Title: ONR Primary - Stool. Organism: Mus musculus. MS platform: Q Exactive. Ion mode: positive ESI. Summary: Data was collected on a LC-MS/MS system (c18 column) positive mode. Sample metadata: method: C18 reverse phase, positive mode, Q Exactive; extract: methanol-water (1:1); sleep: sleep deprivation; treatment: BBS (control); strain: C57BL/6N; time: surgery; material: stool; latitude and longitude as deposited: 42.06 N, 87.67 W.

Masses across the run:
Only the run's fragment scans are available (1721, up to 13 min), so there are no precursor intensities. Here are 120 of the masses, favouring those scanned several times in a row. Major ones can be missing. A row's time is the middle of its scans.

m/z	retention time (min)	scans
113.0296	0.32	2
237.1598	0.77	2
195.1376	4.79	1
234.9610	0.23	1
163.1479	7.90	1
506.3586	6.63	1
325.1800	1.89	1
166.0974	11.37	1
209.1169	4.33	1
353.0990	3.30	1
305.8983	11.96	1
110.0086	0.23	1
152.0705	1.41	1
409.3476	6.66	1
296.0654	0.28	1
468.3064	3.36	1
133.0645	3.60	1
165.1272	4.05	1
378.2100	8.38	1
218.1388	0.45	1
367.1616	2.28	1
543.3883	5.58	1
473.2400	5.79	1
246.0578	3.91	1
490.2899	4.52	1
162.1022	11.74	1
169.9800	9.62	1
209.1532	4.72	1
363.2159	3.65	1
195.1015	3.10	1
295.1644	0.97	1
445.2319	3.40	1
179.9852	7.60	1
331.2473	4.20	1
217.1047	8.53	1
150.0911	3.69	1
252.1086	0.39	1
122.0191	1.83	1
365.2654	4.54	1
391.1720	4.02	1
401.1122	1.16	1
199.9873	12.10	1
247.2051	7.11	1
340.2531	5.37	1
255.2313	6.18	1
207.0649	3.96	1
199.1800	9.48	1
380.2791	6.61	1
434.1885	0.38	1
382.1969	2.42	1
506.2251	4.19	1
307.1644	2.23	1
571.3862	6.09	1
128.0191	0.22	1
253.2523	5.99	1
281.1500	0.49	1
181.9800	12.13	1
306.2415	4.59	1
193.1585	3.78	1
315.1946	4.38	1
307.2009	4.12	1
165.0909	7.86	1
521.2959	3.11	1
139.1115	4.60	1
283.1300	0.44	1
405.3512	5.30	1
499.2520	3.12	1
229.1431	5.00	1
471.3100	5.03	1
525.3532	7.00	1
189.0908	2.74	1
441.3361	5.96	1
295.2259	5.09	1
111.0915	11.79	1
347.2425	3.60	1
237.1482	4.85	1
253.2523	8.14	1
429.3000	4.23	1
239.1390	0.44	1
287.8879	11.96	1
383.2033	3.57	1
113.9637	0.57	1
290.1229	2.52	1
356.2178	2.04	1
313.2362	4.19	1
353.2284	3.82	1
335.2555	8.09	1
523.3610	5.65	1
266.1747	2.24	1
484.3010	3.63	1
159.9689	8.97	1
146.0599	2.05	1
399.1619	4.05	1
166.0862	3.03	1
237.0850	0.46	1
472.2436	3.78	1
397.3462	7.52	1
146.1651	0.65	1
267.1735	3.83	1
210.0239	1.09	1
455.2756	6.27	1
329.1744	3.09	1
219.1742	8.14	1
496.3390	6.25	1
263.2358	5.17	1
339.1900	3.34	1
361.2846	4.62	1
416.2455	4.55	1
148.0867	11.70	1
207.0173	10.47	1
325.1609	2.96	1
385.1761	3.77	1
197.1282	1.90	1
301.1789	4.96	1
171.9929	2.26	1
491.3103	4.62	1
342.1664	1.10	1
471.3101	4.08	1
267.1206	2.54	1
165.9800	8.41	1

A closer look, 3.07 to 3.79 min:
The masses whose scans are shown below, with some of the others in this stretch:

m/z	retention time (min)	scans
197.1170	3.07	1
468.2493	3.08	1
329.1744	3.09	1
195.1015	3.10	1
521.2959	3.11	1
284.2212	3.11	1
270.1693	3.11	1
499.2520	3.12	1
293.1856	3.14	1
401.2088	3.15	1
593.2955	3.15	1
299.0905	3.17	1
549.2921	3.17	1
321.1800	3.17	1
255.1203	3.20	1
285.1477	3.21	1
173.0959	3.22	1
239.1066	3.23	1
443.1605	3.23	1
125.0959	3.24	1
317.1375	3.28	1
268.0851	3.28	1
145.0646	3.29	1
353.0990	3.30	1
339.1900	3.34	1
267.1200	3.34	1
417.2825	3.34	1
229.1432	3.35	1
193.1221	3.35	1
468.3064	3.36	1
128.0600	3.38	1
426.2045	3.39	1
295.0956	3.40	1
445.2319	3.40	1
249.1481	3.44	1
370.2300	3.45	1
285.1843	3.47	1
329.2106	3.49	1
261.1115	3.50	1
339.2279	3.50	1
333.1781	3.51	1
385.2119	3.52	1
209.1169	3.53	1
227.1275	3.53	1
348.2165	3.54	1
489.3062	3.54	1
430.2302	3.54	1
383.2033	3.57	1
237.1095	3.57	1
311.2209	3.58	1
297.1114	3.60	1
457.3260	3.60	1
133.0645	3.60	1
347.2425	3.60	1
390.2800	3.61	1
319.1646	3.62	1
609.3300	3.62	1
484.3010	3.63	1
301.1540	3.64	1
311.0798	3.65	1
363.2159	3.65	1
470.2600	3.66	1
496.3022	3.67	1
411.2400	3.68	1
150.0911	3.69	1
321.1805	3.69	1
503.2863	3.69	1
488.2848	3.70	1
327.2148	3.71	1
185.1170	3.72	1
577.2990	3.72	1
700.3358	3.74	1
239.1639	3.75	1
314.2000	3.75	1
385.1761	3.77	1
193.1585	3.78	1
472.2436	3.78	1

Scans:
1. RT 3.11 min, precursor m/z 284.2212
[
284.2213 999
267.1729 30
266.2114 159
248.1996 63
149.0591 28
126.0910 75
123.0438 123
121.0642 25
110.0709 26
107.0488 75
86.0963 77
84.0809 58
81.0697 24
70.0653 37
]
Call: Likely formula C16H29NO3 ([M+H]+, ion C16H30NO3+).
Fragment ions: 70.0653 C4H8N+ | 81.0697 C6H9+ | 84.0809 C5H10N+ | 86.0963 C5H12N+ | 107.0488 C7H7O+ | 121.0642 C8H9O+ | 123.0438 C7H7O2+ | 126.0910 C7H12NO+ | 149.0591 C9H9O2+ | 248.1996 C16H26NO+ | 266.2114 C16H28NO2+ | 284.2213 C16H30NO3+ precursor

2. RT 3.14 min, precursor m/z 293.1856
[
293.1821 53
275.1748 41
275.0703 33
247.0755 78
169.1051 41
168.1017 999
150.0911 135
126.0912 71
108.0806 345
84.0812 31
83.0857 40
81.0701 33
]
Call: Composition C16H25N2O3+; not identified further.
Fragment ions: 108.0806 C7H10N+ | 126.0912 C7H12NO+ | 150.0911 C9H12NO+ | 168.1017 C9H14NO2+ | 275.1748 C16H23N2O2+ | 293.1821 C16H25N2O3+ precursor

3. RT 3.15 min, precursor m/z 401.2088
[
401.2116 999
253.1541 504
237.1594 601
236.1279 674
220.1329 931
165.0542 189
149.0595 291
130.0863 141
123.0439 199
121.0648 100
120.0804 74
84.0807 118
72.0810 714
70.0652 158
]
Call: Small ions: 130.0863 C6H12NO2+, 123.0439 C7H7O2+, 121.0648 C8H9O+, 120.0804 C8H10N+, 84.0807 C5H10N+, 72.0810 C4H10N+, 70.0652 C4H8N+. Ranked ion formulas (unconfirmed): C19H33N2O5S+ 0.41.

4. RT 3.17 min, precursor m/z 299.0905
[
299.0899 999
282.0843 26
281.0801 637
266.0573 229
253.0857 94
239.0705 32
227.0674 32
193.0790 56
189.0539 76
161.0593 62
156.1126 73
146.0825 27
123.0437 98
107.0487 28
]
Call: Likely formula C17H14O5 ([M+H]+, ion C17H15O5+).
Fragment ions: 107.0487 C7H7O+ | 123.0437 C7H7O2+ | 161.0593 C10H9O2+ | 189.0539 C11H9O3+ | 239.0705 C15H11O3+ | 253.0857 C16H13O3+ | 266.0573 C16H10O4+• | 281.0801 C17H13O4+ | 299.0899 C17H15O5+ precursor

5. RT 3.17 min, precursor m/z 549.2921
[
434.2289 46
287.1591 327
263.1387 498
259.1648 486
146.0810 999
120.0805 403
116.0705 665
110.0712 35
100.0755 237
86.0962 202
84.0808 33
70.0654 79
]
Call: Likely formula C27H40N4O8 ([M+H]+, ion C27H41N4O8+). Class: Carboxylic acids and derivatives.
Fragment ions: 70.0654 C4H8N+ | 86.0962 C5H12N+ | 100.0755 C5H10NO+ | 116.0705 C5H10NO2+ | 120.0805 C8H10N+ | 146.0810 C6H12NO3+ | 259.1648 C12H23N2O4+ | 263.1387 C14H19N2O3+ | 287.1591 C13H23N2O5+ | 434.2289 C22H32N3O6+

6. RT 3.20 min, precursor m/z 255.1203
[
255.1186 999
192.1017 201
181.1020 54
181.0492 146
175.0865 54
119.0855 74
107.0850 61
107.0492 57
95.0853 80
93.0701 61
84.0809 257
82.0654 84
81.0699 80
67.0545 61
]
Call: Reads as inorganic or metal-containing ion. This scan alone may not settle the call.

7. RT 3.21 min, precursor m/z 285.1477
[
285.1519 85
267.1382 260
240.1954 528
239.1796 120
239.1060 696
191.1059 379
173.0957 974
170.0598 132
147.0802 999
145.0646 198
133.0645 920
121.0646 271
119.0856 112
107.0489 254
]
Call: Composition C18H21O3+; not identified further.
Fragment ions: 107.0489 C7H7O+ | 119.0856 C9H11+ | 121.0646 C8H9O+ | 133.0645 C9H9O+ | 145.0646 C10H9O+ | 147.0802 C10H11O+ | 173.0957 C12H13O+ | 191.1059 C12H15O2+ | 239.1060 C16H15O2+ | 267.1382 C18H19O2+

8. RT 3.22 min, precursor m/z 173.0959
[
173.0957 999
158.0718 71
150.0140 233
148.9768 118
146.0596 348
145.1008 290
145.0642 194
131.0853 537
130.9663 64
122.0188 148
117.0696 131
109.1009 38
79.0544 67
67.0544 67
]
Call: Composition C12H13O+; not identified further.
Fragment ions: 67.0544 C5H7+ | 79.0544 C6H7+ | 117.0696 C9H9+ | 131.0853 C10H11+ | 145.0642 C10H9O+ | 145.1008 C11H13+ | 158.0718 C11H10O+• | 173.0957 C12H13O+ precursor

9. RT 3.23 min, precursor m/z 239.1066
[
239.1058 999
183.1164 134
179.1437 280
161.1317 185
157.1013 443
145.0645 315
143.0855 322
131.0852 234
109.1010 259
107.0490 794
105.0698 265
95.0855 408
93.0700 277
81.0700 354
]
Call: Level 4: C16H15O2+.
Fragment ions: 81.0700 C6H9+ | 93.0700 C7H9+ | 105.0698 C8H9+ | 107.0490 C7H7O+ | 131.0852 C10H11+ | 143.0855 C11H11+ | 145.0645 C10H9O+ | 157.1013 C12H13+ | 183.1164 C14H15+ | 239.1058 C16H15O2+ precursor

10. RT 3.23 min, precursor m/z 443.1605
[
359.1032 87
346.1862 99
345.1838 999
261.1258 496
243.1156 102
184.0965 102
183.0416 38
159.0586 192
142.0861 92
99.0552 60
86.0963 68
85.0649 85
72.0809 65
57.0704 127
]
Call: Likely formula C16H31N2O8PS ([M+H]+, ion C16H32N2O8PS+). Class: Carboxylic acids and derivatives.
Fragment ions: 57.0704 C4H9+ | 72.0809 C4H10N+ | 85.0649 C5H9O+ | 86.0963 C5H12N+ | 99.0552 C4H7N2O+ | 142.0861 C7H12NO2+ | 159.0586 C6H11N2OS+ | 184.0965 C9H14NO3+ | 243.1156 C11H19N2O2S+ | 345.1838 C16H29N2O4S+ | 359.1032 C11H24N2O7PS+

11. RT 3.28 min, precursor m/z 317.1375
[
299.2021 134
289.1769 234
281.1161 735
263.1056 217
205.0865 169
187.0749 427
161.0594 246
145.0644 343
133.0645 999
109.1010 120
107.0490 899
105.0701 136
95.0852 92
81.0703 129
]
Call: Likely formula C18H20O5 ([M+H]+, ion C18H21O5+).
Fragment ions: 81.0703 C6H9+ | 95.0852 C7H11+ | 105.0701 C8H9+ | 107.0490 C7H7O+ | 109.1010 C8H13+ | 133.0645 C9H9O+ | 145.0644 C10H9O+ | 161.0594 C10H9O2+ | 187.0749 C12H11O2+ | 205.0865 C12H13O3+ | 263.1056 C18H15O2+ | 281.1161 C18H17O3+

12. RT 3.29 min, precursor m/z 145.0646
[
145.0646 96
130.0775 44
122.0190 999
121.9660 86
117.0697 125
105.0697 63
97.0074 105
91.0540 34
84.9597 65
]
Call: Composition C10H9O+; not identified further. May be an in-source fragment. Some main peaks are unassigned, so the spectrum may be mixed.

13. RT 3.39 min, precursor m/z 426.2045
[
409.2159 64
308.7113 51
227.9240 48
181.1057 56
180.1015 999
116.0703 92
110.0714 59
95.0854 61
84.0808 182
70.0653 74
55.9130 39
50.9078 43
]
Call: Small ions: 116.0703 C5H10NO2+, 95.0854 C7H11+, 84.0808 C5H10N+, 70.0653 C4H8N+. Ranked ion formulas (unconfirmed): C20H32N3O5S+ 0.39.

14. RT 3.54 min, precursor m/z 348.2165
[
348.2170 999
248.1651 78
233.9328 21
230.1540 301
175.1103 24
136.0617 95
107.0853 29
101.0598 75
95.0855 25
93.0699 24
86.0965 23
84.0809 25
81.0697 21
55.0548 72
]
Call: Composition C20H30NO4+; not identified further.
Fragment ions: 55.0548 C4H7+ | 81.0697 C6H9+ | 84.0809 C5H10N+ | 86.0965 C5H12N+ | 93.0699 C7H9+ | 95.0855 C7H11+ | 101.0598 C5H9O2+ | 107.0853 C8H11+ | 230.1540 C15H20NO+ | 248.1651 C15H22NO2+ | 348.2170 C20H30NO4+ precursor

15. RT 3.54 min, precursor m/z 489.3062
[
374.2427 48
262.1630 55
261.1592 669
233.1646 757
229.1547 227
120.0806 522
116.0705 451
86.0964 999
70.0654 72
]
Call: Likely formula C26H40N4O5 ([M+H]+, ion C26H41N4O5+). Class: Polypeptides.
Fragment ions: 70.0654 C4H8N+ | 86.0964 C5H12N+ | 116.0705 C5H10NO2+ | 120.0806 C8H10N+ | 229.1547 C11H21N2O3+ | 233.1646 C14H21N2O+ | 261.1592 C15H21N2O2+ | 374.2427 C21H32N3O3+
Chance of each structure for C26H40N4O5 [M+H]+: CCC(C)C(N)C(=O)NC(Cc1ccccc1)C(=O)NC(C(=O)N1CCCC1C(=O)O)C(C)CC (in silico) (0.09) | CCC(C)C(N)C(=O)NC(Cc1ccccc1)C(=O)NC(CC(C)C)C(=O)N1CCCC1C(=O)O (in silico) (0.03) | CCC(C)C(NC(=O)C(Cc1ccccc1)NC(=O)C(N)CC(C)C)C(=O)N1CCCC1C(=O)O (in silico) (0.03) | not listed (0.85)

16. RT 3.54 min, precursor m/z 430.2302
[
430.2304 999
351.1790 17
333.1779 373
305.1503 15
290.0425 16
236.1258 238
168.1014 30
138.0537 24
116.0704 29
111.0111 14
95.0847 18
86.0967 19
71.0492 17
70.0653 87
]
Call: Likely formula C21H33N3O5 ([M+Na]+, ion C21H33N3NaO5+).
Fragment ions: 70.0653 C4H8N+ | 71.0492 C4H7O+ | 86.0967 C5H12N+ | 95.0847 C7H11+ | 116.0704 C5H10NO2+ | 168.1014 C9H14NO2+ | 236.1258 C11H19NNaO3+ | 333.1779 C16H26N2NaO4+ | 430.2304 C21H33N3NaO5+ precursor

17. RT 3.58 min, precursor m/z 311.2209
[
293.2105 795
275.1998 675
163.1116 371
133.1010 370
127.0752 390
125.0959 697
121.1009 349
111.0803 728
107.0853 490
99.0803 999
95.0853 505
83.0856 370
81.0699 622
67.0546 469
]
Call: Composition C18H31O4+; not identified further.
Fragment ions: 67.0546 C5H7+ | 81.0699 C6H9+ | 83.0856 C6H11+ | 95.0853 C7H11+ | 99.0803 C6H11O+ | 107.0853 C8H11+ | 111.0803 C7H11O+ | 121.1009 C9H13+ | 125.0959 C8H13O+ | 127.0752 C7H11O2+ | 133.1010 C10H13+ | 163.1116 C11H15O+ | 275.1998 C18H27O2+ | 293.2105 C18H29O3+

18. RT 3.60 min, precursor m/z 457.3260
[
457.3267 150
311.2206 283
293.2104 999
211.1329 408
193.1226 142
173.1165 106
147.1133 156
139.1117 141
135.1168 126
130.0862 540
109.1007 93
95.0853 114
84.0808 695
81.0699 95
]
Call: Composition C24H45N2O6+; not identified further.
Fragment ions: 81.0699 C6H9+ | 84.0808 C5H10N+ | 95.0853 C7H11+ | 109.1007 C8H13+ | 130.0862 C6H12NO2+ | 135.1168 C10H15+ | 139.1117 C9H15O+ | 147.1133 C6H15N2O2+ | 173.1165 C9H17O3+ | 193.1226 C12H17O2+ | 211.1329 C12H19O3+ | 293.2104 C18H29O3+ | 311.2206 C18H31O4+ | 457.3267 C24H45N2O6+ precursor

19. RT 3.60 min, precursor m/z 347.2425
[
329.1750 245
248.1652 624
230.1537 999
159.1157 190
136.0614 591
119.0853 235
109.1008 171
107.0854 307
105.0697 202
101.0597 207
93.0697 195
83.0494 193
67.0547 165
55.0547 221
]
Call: Small ions: 136.0614 C5H6N5+, 119.0853 C9H11+, 109.1008 C8H13+, 107.0854 C8H11+, 105.0697 C8H9+, 101.0597 C5H9O2+, 93.0697 C7H9+, 83.0494 C5H7O+, 67.0547 C5H7+, 55.0547 C4H7+.

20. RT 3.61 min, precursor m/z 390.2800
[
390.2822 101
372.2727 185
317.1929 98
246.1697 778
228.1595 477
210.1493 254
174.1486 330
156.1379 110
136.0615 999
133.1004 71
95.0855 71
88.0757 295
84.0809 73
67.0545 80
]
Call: Small ions: 174.1486 C9H20NO2+, 156.1379 C9H18NO+, 136.0615 C5H6N5+, 133.1004 C10H13+, 95.0855 C7H11+, 88.0757 C4H10NO+, 84.0809 C5H10N+, 67.0545 C5H7+.

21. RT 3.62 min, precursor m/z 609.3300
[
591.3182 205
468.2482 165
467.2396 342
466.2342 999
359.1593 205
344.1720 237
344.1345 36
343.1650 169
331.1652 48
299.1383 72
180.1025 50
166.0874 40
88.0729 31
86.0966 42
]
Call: Likely formula C33H44N4O7 ([M+H]+, ion C33H45N4O7+). Class: Tetrapyrroles and derivatives.
Fragment ions: 86.0966 C5H12N+ | 180.1025 C10H14NO2+ | 299.1383 C17H19N2O3+ | 331.1652 C18H23N2O4+ | 343.1650 C19H23N2O4+ | 344.1720 C19H24N2O4+• | 359.1593 C19H23N2O5+ | 466.2342 C26H32N3O5+ | 468.2482 C26H34N3O5+ | 591.3182 C33H43N4O6+

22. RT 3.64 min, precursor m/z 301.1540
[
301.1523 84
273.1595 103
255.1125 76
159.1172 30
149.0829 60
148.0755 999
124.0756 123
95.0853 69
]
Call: Composition C17H21N2O3+; not identified further.
Fragment ions: 95.0853 C7H11+ | 124.0756 C7H10NO+ | 148.0755 C9H10NO+ | 255.1125 C15H15N2O2+ | 273.1595 C16H21N2O2+ | 301.1523 C17H21N2O3+ precursor

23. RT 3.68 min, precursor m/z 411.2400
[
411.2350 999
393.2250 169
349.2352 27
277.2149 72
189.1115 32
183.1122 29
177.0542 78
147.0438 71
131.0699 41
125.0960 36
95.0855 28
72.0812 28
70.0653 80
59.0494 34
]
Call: Small ions: 131.0699 C6H11O3+, 125.0960 C8H13O+, 95.0855 C7H11+, 72.0812 C4H10N+, 70.0653 C4H8N+, 59.0494 C3H7O+.

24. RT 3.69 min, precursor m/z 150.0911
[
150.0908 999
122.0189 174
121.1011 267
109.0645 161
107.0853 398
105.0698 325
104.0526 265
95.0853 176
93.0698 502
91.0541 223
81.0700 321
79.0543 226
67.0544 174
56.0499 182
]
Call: Composition C9H12NO+; not identified further.
Fragment ions: 56.0499 C3H6N+ | 67.0544 C5H7+ | 79.0543 C6H7+ | 81.0700 C6H9+ | 91.0541 C7H7+ | 93.0698 C7H9+ | 95.0853 C7H11+ | 105.0698 C8H9+ | 107.0853 C8H11+ | 109.0645 C7H9O+ | 150.0908 C9H12NO+ precursor

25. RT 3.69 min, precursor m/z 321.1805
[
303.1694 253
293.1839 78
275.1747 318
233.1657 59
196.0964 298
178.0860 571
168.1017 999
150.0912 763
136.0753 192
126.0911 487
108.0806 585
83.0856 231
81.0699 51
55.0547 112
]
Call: Likely formula C17H24N2O4 ([M+H]+, ion C17H25N2O4+).
Fragment ions: 55.0547 C4H7+ | 81.0699 C6H9+ | 83.0856 C6H11+ | 108.0806 C7H10N+ | 126.0911 C7H12NO+ | 136.0753 C8H10NO+ | 150.0912 C9H12NO+ | 168.1017 C9H14NO2+ | 178.0860 C10H12NO2+ | 196.0964 C10H14NO3+ | 275.1747 C16H23N2O2+ | 303.1694 C17H23N2O3+

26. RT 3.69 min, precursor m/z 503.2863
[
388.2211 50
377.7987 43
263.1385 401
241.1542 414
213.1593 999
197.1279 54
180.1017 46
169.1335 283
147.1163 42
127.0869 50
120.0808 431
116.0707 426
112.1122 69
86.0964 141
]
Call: Likely formula C26H38N4O6 ([M+H]+, ion C26H39N4O6+).
Fragment ions: 86.0964 C5H12N+ | 112.1122 C7H14N+ | 116.0707 C5H10NO2+ | 120.0808 C8H10N+ | 127.0869 C6H11N2O+ | 147.1163 C11H15+ | 169.1335 C9H17N2O+ | 180.1017 C10H14NO2+ | 197.1279 C10H17N2O2+ | 213.1593 C11H21N2O2+ | 241.1542 C12H21N2O3+ | 263.1385 C14H19N2O3+ | 388.2211 C21H30N3O4+

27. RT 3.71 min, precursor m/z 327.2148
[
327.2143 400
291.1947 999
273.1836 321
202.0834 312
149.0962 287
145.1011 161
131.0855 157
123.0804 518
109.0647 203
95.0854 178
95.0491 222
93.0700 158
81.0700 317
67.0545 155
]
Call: Likely formula C18H30O5 ([M+H]+, ion C18H31O5+).
Fragment ions: 67.0545 C5H7+ | 81.0700 C6H9+ | 93.0700 C7H9+ | 95.0491 C6H7O+ | 95.0854 C7H11+ | 109.0647 C7H9O+ | 123.0804 C8H11O+ | 131.0855 C10H11+ | 145.1011 C11H13+ | 149.0962 C10H13O+ | 273.1836 C18H25O2+ | 291.1947 C18H27O3+ | 327.2143 C18H31O5+ precursor

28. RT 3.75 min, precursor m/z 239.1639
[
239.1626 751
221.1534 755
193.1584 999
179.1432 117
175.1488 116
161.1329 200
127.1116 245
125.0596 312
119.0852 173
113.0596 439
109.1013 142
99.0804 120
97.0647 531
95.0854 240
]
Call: Composition C14H23O3+; not identified further.
Fragment ions: 95.0854 C7H11+ | 97.0647 C6H9O+ | 99.0804 C6H11O+ | 109.1013 C8H13+ | 113.0596 C6H9O2+ | 119.0852 C9H11+ | 125.0596 C7H9O2+ | 127.1116 C8H15O+ | 161.1329 C12H17+ | 175.1488 C13H19+ | 179.1432 C12H19O+ | 193.1584 C13H21O+ | 221.1534 C14H21O2+ | 239.1626 C14H23O3+ precursor
Chance of each structure for C14H22O3 [M+H]+: 3,4-Dimethyl-5-pentyl-2-furanpropanoic acid, CCCCCc1oc(CCC(=O)O)c(C)c1C (0.07) | not listed (0.93)

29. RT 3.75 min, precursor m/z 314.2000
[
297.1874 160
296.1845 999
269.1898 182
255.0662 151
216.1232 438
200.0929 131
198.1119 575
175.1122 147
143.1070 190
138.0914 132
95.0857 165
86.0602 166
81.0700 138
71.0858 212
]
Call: Small ions: 138.0914 C8H12NO+, 95.0857 C7H11+, 86.0602 C4H8NO+, 81.0700 C6H9+, 71.0858 C5H11+.

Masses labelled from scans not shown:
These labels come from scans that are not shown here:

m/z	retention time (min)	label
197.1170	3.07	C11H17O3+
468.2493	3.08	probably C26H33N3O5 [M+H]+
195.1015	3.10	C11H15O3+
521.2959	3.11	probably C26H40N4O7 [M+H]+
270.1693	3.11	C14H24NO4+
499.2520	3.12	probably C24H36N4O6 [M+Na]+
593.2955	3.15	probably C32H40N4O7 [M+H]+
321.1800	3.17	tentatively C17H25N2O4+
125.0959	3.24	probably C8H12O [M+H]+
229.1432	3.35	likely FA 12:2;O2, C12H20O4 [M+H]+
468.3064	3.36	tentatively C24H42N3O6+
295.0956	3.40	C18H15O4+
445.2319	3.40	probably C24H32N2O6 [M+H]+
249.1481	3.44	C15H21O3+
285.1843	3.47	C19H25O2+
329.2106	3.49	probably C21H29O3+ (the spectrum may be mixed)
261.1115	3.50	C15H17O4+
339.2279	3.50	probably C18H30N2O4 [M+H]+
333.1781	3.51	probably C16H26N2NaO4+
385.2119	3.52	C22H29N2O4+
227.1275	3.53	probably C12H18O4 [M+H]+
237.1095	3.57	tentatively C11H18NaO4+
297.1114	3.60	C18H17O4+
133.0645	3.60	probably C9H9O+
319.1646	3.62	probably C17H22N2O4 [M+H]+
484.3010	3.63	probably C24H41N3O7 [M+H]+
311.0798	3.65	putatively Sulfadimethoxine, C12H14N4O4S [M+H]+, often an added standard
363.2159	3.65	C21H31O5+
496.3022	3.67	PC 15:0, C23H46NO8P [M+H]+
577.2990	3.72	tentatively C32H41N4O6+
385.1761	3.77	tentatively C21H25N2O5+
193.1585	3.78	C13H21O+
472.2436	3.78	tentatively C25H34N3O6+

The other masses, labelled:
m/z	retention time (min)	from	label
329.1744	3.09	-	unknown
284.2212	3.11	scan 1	probably C16H29NO3 [M+H]+
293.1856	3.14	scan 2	C16H25N2O3+
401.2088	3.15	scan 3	unknown
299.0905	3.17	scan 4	probably C17H14O5 [M+H]+
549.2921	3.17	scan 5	probably C27H40N4O8 [M+H]+
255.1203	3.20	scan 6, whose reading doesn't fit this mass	unknown
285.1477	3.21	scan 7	C18H21O3+
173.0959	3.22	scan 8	C12H13O+
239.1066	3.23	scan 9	C16H15O2+
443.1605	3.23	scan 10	probably C16H31N2O8PS [M+H]+
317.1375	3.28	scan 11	probably C18H20O5 [M+H]+
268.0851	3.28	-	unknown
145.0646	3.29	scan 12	probably C10H9O+ (the spectrum may be mixed)
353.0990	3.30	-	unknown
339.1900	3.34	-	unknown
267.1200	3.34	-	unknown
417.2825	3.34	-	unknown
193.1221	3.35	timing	probably [M+H-2H2O]+ of the molecule that gives 229.1432 (likely FA 12:2;O2)
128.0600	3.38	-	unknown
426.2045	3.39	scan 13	unknown
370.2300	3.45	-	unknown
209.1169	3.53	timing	probably [M+H-H2O]+ of the molecule that gives 227.1275 (C12H18O4)
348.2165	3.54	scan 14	C20H30NO4+
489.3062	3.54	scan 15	probably C26H40N4O5 [M+H]+
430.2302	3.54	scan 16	probably C21H33N3O5 [M+Na]+
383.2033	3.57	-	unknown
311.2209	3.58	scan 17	C18H31O4+
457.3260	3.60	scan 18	C24H45N2O6+
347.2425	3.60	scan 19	unknown
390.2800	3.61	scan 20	unknown
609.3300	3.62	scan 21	probably C33H44N4O7 [M+H]+
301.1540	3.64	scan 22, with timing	probably [M+H-H2O]+ of the molecule that gives 319.1646 (C17H22N2O4)
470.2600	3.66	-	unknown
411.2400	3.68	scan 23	unknown
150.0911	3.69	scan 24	C9H12NO+
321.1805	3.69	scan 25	probably C17H24N2O4 [M+H]+
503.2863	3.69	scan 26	probably C26H38N4O6 [M+H]+
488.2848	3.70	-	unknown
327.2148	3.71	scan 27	probably C18H30O5 [M+H]+
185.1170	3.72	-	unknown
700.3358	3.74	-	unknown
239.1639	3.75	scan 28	C14H23O3+
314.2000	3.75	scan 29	unknown

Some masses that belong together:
- At 3.35 min, 2 masses probably come from one molecule, likely FA 12:2;O2 (C12H20O4): 229.1432 [M+H]+ and 193.1221 [M+H-2H2O]+.
- At 3.53 min, 2 masses probably come from one molecule, C12H18O4: 227.1275 [M+H]+ and 209.1169 [M+H-H2O]+.
- At 3.62 min, 2 masses probably come from one molecule, C17H22N2O4: 319.1646 [M+H]+ and 301.1540 [M+H-H2O]+.